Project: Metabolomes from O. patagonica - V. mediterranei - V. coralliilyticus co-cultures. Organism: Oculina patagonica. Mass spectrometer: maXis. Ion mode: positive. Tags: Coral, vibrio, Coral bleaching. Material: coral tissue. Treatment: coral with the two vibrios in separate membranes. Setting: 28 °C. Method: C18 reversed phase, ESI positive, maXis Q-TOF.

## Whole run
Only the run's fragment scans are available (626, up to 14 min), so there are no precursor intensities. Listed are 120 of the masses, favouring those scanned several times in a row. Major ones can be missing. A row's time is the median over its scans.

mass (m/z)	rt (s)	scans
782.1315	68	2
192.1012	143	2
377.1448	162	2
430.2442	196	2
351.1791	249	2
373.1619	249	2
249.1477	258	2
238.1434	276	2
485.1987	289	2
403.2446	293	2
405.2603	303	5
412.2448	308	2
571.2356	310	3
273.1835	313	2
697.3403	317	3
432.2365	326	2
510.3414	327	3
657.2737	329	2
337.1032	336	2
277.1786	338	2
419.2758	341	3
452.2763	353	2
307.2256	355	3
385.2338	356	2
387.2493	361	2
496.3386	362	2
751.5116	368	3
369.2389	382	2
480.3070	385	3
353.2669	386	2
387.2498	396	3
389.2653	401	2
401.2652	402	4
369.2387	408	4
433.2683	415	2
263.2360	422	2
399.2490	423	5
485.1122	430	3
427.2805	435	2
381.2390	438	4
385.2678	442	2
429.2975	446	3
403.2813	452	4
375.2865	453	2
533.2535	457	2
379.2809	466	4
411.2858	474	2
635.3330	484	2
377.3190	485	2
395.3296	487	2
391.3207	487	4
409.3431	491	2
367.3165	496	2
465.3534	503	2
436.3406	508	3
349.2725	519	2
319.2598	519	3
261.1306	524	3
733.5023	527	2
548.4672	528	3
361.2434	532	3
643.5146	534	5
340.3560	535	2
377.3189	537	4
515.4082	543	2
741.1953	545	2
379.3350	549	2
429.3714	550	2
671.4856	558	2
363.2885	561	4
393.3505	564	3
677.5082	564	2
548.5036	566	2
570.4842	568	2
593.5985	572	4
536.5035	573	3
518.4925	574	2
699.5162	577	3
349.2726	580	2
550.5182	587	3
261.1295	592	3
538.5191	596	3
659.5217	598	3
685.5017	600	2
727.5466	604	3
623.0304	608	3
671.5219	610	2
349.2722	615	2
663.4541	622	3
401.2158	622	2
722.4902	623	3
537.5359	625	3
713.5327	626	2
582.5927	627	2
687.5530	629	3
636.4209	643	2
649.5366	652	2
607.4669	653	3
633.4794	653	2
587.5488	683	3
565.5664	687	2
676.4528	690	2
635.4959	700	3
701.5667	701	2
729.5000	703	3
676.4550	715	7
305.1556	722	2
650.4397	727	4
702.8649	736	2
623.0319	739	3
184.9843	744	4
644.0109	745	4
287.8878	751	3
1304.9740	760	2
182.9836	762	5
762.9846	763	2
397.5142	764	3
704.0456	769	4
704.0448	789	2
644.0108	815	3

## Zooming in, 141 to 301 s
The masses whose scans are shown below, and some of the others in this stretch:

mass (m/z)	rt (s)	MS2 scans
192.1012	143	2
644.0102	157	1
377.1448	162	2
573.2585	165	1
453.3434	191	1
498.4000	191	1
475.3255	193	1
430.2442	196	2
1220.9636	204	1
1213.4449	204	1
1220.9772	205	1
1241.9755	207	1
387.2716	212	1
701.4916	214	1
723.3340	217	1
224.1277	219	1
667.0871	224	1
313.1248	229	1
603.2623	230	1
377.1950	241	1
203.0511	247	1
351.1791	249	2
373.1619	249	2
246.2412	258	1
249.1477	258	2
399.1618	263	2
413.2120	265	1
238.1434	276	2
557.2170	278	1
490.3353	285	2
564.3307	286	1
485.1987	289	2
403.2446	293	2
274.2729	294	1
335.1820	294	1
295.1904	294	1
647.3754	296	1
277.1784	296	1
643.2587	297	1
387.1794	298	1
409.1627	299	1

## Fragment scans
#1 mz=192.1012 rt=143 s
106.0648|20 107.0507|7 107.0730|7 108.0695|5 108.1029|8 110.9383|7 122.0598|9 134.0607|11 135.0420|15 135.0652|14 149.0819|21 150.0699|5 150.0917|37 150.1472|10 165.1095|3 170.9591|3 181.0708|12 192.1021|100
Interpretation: The ion is C11H14NO2+. This scan alone may not settle the call.

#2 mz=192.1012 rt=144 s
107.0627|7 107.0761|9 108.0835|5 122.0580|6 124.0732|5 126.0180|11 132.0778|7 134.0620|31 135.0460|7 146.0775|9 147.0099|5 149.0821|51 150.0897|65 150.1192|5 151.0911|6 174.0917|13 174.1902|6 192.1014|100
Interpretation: The ion is C11H14NO2+. This scan alone may not settle the call.

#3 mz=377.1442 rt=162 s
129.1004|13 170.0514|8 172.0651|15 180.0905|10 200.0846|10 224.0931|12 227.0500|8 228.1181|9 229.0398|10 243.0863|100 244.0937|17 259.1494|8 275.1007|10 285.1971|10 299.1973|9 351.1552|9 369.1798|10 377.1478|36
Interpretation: [M+H]+ of C17H20N4O6; best candidate, uncertain: Riboflavin, Cc1cc2nc3c(=O)[nH]c(=O)nc-3n(CC(O)C(O)C(O)CO)c2cc1C.
Peaks:
m/z 377.1478 C17H21N4O6+ precursor
m/z 244.0937 C9H14N3O5+
m/z 224.0931 C11H14NO4+
Structure candidates for C17H20N4O6 [M+H]+, most likely first:
61% Riboflavin, Cc1cc2nc3c(=O)[nH]c(=O)nc-3n(CC(O)C(O)C(O)CO)c2cc1C
4% Cc1ccc2c(nc3c(=O)[nH]c(=O)nc-3n2CC(O)C(O)C(O)CO)c1C
35% something else

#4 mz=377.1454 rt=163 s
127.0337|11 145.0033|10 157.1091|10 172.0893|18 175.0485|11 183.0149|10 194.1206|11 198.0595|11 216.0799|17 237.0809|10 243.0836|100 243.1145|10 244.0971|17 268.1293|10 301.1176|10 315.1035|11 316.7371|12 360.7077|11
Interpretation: Likely Riboflavin, Cc1cc2nc3c(=O)[nH]c(=O)nc-3n(CC(O)C(O)C(O)CO)c2cc1C (C17H20N4O6, [M+H]+).
Peaks:
m/z 301.1176 C16H17N2O4+ loss of CH4N2O2
m/z 268.1293 C12H18N3O4+
m/z 244.0971 C14H14NO3+
m/z 243.1145 C14H15N2O2+
m/z 216.0799 C16H10N+
m/z 183.0149 C5H3N4O4+
m/z 157.1091 C6H13N4O+
Structure candidates for C17H20N4O6 [M+H]+, most likely first:
77% Riboflavin, Cc1cc2nc3c(=O)[nH]c(=O)nc-3n(CC(O)C(O)C(O)CO)c2cc1C
9% Cc1cc2nc3[nH]c(=O)n(CC(O)C(O)C(O)CO)c(=O)c3nc2cc1C
4% Cc1ccc2c(nc3c(=O)[nH]c(=O)nc-3n2CC(O)C(O)C(O)CO)c1C
10% something else

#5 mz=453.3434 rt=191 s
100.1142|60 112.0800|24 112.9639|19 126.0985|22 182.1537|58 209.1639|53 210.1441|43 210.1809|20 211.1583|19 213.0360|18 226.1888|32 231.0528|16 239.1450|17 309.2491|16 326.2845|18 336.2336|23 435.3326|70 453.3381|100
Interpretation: Neutral losses: H2O to 435.3326. Formula: undetermined. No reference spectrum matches.

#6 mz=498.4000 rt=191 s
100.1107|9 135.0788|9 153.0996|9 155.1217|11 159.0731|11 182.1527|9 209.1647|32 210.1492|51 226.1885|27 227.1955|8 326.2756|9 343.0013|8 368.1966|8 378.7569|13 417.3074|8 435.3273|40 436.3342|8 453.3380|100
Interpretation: Best ion formula, uncertain: C25H56NO8+. This spectrum alone may not be enough to confirm it.

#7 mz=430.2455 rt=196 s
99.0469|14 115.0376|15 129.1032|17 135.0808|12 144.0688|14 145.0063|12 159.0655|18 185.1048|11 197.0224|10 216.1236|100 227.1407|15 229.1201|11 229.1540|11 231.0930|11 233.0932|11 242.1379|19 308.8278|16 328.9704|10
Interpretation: Likely COC(=O)CCC(=O)OCCN1C(C)(C)CC(OC(=O)CCC(=O)OC)CC1(C)C (C21H35NO8, [M+H]+). This scan alone may not settle the call.
Peaks:
m/z 242.1379 C12H20NO4+
m/z 216.1236 C10H18NO4+
m/z 159.0655 C7H11O4+
m/z 135.0808 C9H11O+
Structure candidates for C21H35NO8 [M+H]+, most likely first:
72% COC(=O)CCC(=O)OCCN1C(C)(C)CC(OC(=O)CCC(=O)OC)CC1(C)C
28% something else

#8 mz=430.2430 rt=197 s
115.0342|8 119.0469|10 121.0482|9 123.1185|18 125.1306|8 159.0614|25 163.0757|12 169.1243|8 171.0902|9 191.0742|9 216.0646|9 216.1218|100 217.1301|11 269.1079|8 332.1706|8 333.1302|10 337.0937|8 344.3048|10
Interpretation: Likely COC(=O)CCC(=O)OCCN1C(C)(C)CC(OC(=O)CCC(=O)OC)CC1(C)C (C21H35NO8, [M+H]+). This scan alone may not settle the call.
Peaks:
m/z 332.1706 C15H26NO7+ loss of C6H10O
m/z 216.1218 C10H18NO4+
m/z 216.0646 C12H10NO3+
m/z 163.0757 C10H11O2+
Structure candidates for C21H35NO8 [M+H]+, most likely first:
73% COC(=O)CCC(=O)OCCN1C(C)(C)CC(OC(=O)CCC(=O)OC)CC1(C)C
27% something else

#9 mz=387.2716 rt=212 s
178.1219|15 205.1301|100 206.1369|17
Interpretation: Formula: undetermined. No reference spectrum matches.

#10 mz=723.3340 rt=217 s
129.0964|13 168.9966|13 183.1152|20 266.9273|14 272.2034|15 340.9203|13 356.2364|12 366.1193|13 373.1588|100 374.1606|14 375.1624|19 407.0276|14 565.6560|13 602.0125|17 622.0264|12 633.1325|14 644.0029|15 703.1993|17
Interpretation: Best ion formula, uncertain: C38H52NaO12+.

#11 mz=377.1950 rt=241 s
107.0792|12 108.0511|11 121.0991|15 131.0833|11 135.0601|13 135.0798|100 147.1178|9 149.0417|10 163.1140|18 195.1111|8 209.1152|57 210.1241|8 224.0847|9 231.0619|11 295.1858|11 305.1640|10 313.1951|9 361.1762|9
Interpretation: Likely Bisphenol A bis(2,3-dihydroxypropyl) ether, CC(C)(c1ccc(OCC(O)CO)cc1)c1ccc(OCC(O)CO)cc1 (C21H28O6, [M+H]+).

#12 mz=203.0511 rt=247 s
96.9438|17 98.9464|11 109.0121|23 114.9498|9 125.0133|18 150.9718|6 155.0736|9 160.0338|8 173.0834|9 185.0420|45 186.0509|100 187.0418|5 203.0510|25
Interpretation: Likely Diphenylsulfoxide, [O-][S+](c1ccccc1)c1ccccc1 (C12H10OS, [M+H]+). Class: Benzene and substituted derivatives. This scan alone may not settle the call.
Peaks:
m/z 203.0510 C12H11OS+ precursor
m/z 185.0420 C12H9S+ loss of H2O
m/z 109.0121 C6H5S+ loss of C6H6O
Structure candidates for C12H10OS [M+H]+, most likely first:
76% Diphenylsulfoxide, [O-][S+](c1ccccc1)c1ccccc1
24% something else

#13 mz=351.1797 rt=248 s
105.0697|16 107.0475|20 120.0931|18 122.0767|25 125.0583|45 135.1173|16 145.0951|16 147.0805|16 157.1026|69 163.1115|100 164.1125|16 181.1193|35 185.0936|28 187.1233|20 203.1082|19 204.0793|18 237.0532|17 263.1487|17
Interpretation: Best ion formula, uncertain: C19H27O6+. Some main peaks are unassigned, so the spectrum may be mixed.

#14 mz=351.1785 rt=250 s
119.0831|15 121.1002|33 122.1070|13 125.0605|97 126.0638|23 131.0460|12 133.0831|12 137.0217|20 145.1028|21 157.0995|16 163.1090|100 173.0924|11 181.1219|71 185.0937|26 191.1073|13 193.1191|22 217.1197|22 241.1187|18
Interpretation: Best ion formula, uncertain: C19H27O6+. Another ion of the same compound would help confirm this. Some main peaks are unassigned, so the spectrum may be mixed.

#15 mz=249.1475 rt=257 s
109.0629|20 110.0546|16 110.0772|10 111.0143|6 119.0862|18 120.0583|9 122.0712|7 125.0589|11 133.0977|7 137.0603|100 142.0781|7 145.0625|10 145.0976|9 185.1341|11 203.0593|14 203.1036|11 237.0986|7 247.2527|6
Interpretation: Best ion formula, uncertain: C15H21O3+.
Peaks:
m/z 185.1341 C14H17+ loss of CH2O2 + H2O
m/z 137.0603 C8H9O2+
m/z 125.0589 C7H9O2+
m/z 119.0862 C9H11+
Structure candidates for C15H20O3 [M+H]+, most likely first:
14% Perezone, CC(C)=CCCC(C)C1=C(O)C(=O)C(C)=CC1=O
4% CC(C)=CCCC(C)C1=CC(=O)C(C)=C(O)C1=O
3% 1-(4-hydroxy-3-methoxyphenyl)oct-7-en-3-one, C=CCCCC(=O)CCc1ccc(O)c(OC)c1
79% something else

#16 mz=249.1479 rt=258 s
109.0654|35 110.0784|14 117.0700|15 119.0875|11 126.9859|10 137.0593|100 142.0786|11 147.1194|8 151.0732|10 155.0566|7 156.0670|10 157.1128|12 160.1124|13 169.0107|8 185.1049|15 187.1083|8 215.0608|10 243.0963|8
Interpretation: Likely formula C15H20O3 ([M+H]+, ion C15H21O3+).
Peaks:
m/z 137.0593 C8H9O2+
m/z 117.0700 C9H9+
m/z 109.0654 C7H9O+

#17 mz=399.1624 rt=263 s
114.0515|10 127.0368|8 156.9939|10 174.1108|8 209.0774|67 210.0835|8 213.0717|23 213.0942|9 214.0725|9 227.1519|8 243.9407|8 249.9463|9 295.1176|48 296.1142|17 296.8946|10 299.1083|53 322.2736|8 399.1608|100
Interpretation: Best ion formula, uncertain: C17H28NaO9+.
Peaks:
m/z 399.1608 C17H28NaO9+ precursor
m/z 299.1083 C12H20NaO7+
m/z 209.0774 C9H14NaO4+
m/z 127.0368 C4H8NaO3+

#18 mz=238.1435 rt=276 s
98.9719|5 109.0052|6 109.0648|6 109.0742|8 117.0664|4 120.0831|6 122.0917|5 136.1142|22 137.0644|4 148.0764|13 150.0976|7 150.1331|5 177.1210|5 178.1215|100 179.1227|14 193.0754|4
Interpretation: Likely formula C13H19NO3 ([M+H]+, ion C13H20NO3+). This scan alone may not settle the call.
Peaks:
m/z 178.1215 C11H16NO+ loss of C2H4O2
m/z 148.0764 C9H10NO+ loss of C4H10O2
m/z 109.0648 C7H9O+

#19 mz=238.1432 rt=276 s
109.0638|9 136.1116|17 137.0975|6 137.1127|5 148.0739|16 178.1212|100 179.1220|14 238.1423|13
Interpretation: The ion is C13H20NO3+. This scan alone may not settle the call.

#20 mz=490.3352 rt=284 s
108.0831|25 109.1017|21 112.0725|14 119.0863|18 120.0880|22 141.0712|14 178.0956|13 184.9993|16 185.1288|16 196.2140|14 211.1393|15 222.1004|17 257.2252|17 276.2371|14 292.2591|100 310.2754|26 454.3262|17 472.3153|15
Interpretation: Neutral losses: C6H12O6 to 310.2754. By mass alone: 141.0712 C11H9+, 119.0863 C9H11+, 109.1017 C8H13+. Formula: undetermined. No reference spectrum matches.

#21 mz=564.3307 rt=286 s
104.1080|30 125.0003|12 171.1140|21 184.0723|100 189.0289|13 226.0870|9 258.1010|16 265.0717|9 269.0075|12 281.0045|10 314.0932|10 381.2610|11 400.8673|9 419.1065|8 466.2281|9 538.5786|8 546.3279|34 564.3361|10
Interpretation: Best ion formula, uncertain: C27H51NO9P+.
Peaks:
m/z 564.3361 C27H51NO9P+ precursor
m/z 381.2610 C22H37O5+
m/z 281.0045 C8H10O9P+
m/z 265.0717 C13H13O6+
m/z 226.0870 C14H12NO2+
m/z 184.0723 C5H15NO4P+
m/z 125.0003 C2H6O4P+
m/z 104.1080 C5H14NO+
Structure candidates for C27H50NO9P [M+H]+, most likely first:
10% CC(=O)CCCCCCC(=O)CCC(COP(=O)([O-])OCC[N+](C)(C)C)OC(=O)CCCCCCC(C)=O
90% something else

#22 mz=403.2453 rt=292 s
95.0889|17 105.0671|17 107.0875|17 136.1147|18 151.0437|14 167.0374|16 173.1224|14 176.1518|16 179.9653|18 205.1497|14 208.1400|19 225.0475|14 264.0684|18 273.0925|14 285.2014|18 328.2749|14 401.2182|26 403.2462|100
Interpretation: Best ion formula, uncertain: C22H36NaO5+. Some main peaks are unassigned, so the spectrum may be mixed.

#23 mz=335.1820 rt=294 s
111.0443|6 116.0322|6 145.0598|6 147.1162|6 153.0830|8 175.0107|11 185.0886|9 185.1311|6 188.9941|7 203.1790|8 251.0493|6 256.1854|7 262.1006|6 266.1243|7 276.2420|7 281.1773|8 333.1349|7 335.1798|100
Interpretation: By mass alone: 145.0598 C5H9N2O3+. Formula: undetermined. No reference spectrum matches.

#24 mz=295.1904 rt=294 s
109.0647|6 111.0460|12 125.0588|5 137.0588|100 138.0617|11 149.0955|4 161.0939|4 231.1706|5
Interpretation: Tentative formulas, best first: C17H27O4+ 0.86. Top candidate: [M+H]+ of C17H26O4. Assuming C17H27O4+: peaks explained: 149.0955 C10H13O+, 137.0588 C8H9O2+, 125.0588 C7H9O2+, 109.0647 C7H9O+. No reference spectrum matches.

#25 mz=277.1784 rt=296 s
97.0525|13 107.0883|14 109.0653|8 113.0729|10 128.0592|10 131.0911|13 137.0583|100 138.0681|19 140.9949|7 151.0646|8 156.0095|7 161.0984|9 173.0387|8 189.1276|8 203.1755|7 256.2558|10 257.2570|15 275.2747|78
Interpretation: Best ion formula, uncertain: C17H25O3+. Some main peaks are unassigned, so the spectrum may be mixed.

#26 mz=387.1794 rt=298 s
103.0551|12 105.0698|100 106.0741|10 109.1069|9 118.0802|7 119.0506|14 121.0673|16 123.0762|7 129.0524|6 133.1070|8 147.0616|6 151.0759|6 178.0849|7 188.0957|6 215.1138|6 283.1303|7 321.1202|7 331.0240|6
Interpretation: Likely formula C22H26O6 ([M+H]+, ion C22H27O6+).
Peaks:
m/z 151.0759 C9H11O2+
m/z 119.0506 C8H7O+
m/z 105.0698 C8H9+
m/z 103.0551 C8H7+
Structure candidates for C22H26O6 [M+H]+, most likely first:
48% Cc1ccc(C2OC3COC(c4ccc(C)cc4)OC3C(C(O)CO)O2)cc1
7% Cc1cccc(C2OC3COC(c4cccc(C)c4)OC3C(C(O)CO)O2)c1
4% Cc1ccc(C2OC3COC(c4ccccc4C)OC3C(C(O)CO)O2)cc1
3% Cc1ccccc1C1OC2COC(c3ccccc3C)OC2C(C(O)CO)O1
38% something else

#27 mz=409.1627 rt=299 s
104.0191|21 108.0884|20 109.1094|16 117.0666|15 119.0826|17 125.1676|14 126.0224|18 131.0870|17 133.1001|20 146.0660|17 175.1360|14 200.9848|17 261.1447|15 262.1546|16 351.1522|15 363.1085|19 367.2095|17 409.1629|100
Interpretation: Comes out with scan 26, and together they fit one molecule, C22H26O6, as [M+H]+ there and [M+Na]+ here. The ion is then C22H26NaO6+.

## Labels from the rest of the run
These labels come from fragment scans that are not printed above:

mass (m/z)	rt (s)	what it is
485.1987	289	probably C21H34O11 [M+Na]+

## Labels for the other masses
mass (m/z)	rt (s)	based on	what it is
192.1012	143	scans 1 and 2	probably C11H14NO2+
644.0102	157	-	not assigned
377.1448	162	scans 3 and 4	likely Riboflavin, C17H20N4O6 [M+H]+
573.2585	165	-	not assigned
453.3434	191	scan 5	not assigned
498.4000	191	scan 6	tentatively C25H56NO8+
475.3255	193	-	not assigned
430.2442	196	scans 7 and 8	likely COC(=O)CCC(=O)OCCN1C(C)(C)CC(OC(=O)CCC(=O)OC)CC1(C)C, C21H35NO8 [M+H]+, usually a lab contaminant
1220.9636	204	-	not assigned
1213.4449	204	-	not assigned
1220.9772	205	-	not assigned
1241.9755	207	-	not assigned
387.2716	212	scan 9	not assigned
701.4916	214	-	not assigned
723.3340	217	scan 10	tentatively C38H52NaO12+
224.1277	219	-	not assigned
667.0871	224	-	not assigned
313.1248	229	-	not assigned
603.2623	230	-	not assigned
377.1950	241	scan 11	likely Bisphenol A bis(2,3-dihydroxypropyl) ether, C21H28O6 [M+H]+, usually a lab contaminant
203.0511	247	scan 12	likely Diphenylsulfoxide, C12H10OS [M+H]+, usually a lab contaminant
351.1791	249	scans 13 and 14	tentatively C19H27O6+ (the spectrum may be mixed)
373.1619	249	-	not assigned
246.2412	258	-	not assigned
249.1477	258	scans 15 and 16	probably C15H20O3 [M+H]+
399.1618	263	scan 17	tentatively C17H28NaO9+
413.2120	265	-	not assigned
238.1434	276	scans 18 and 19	probably C13H19NO3 [M+H]+
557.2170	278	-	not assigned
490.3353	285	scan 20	not assigned
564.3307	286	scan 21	tentatively C27H51NO9P+
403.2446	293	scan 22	tentatively C22H36NaO5+ (the spectrum may be mixed)
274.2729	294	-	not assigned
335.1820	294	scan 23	not assigned
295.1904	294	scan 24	not assigned
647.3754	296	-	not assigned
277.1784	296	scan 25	tentatively C17H25O3+ (the spectrum may be mixed)
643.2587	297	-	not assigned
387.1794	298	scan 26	probably C22H26O6 [M+H]+
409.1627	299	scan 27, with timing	probably [M+Na]+ of the molecule that gives 387.1794 (C22H26O6)

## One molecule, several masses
- At 298 s, 2 masses probably come from one molecule, C22H26O6: 387.1794 [M+H]+ and 409.1627 [M+Na]+.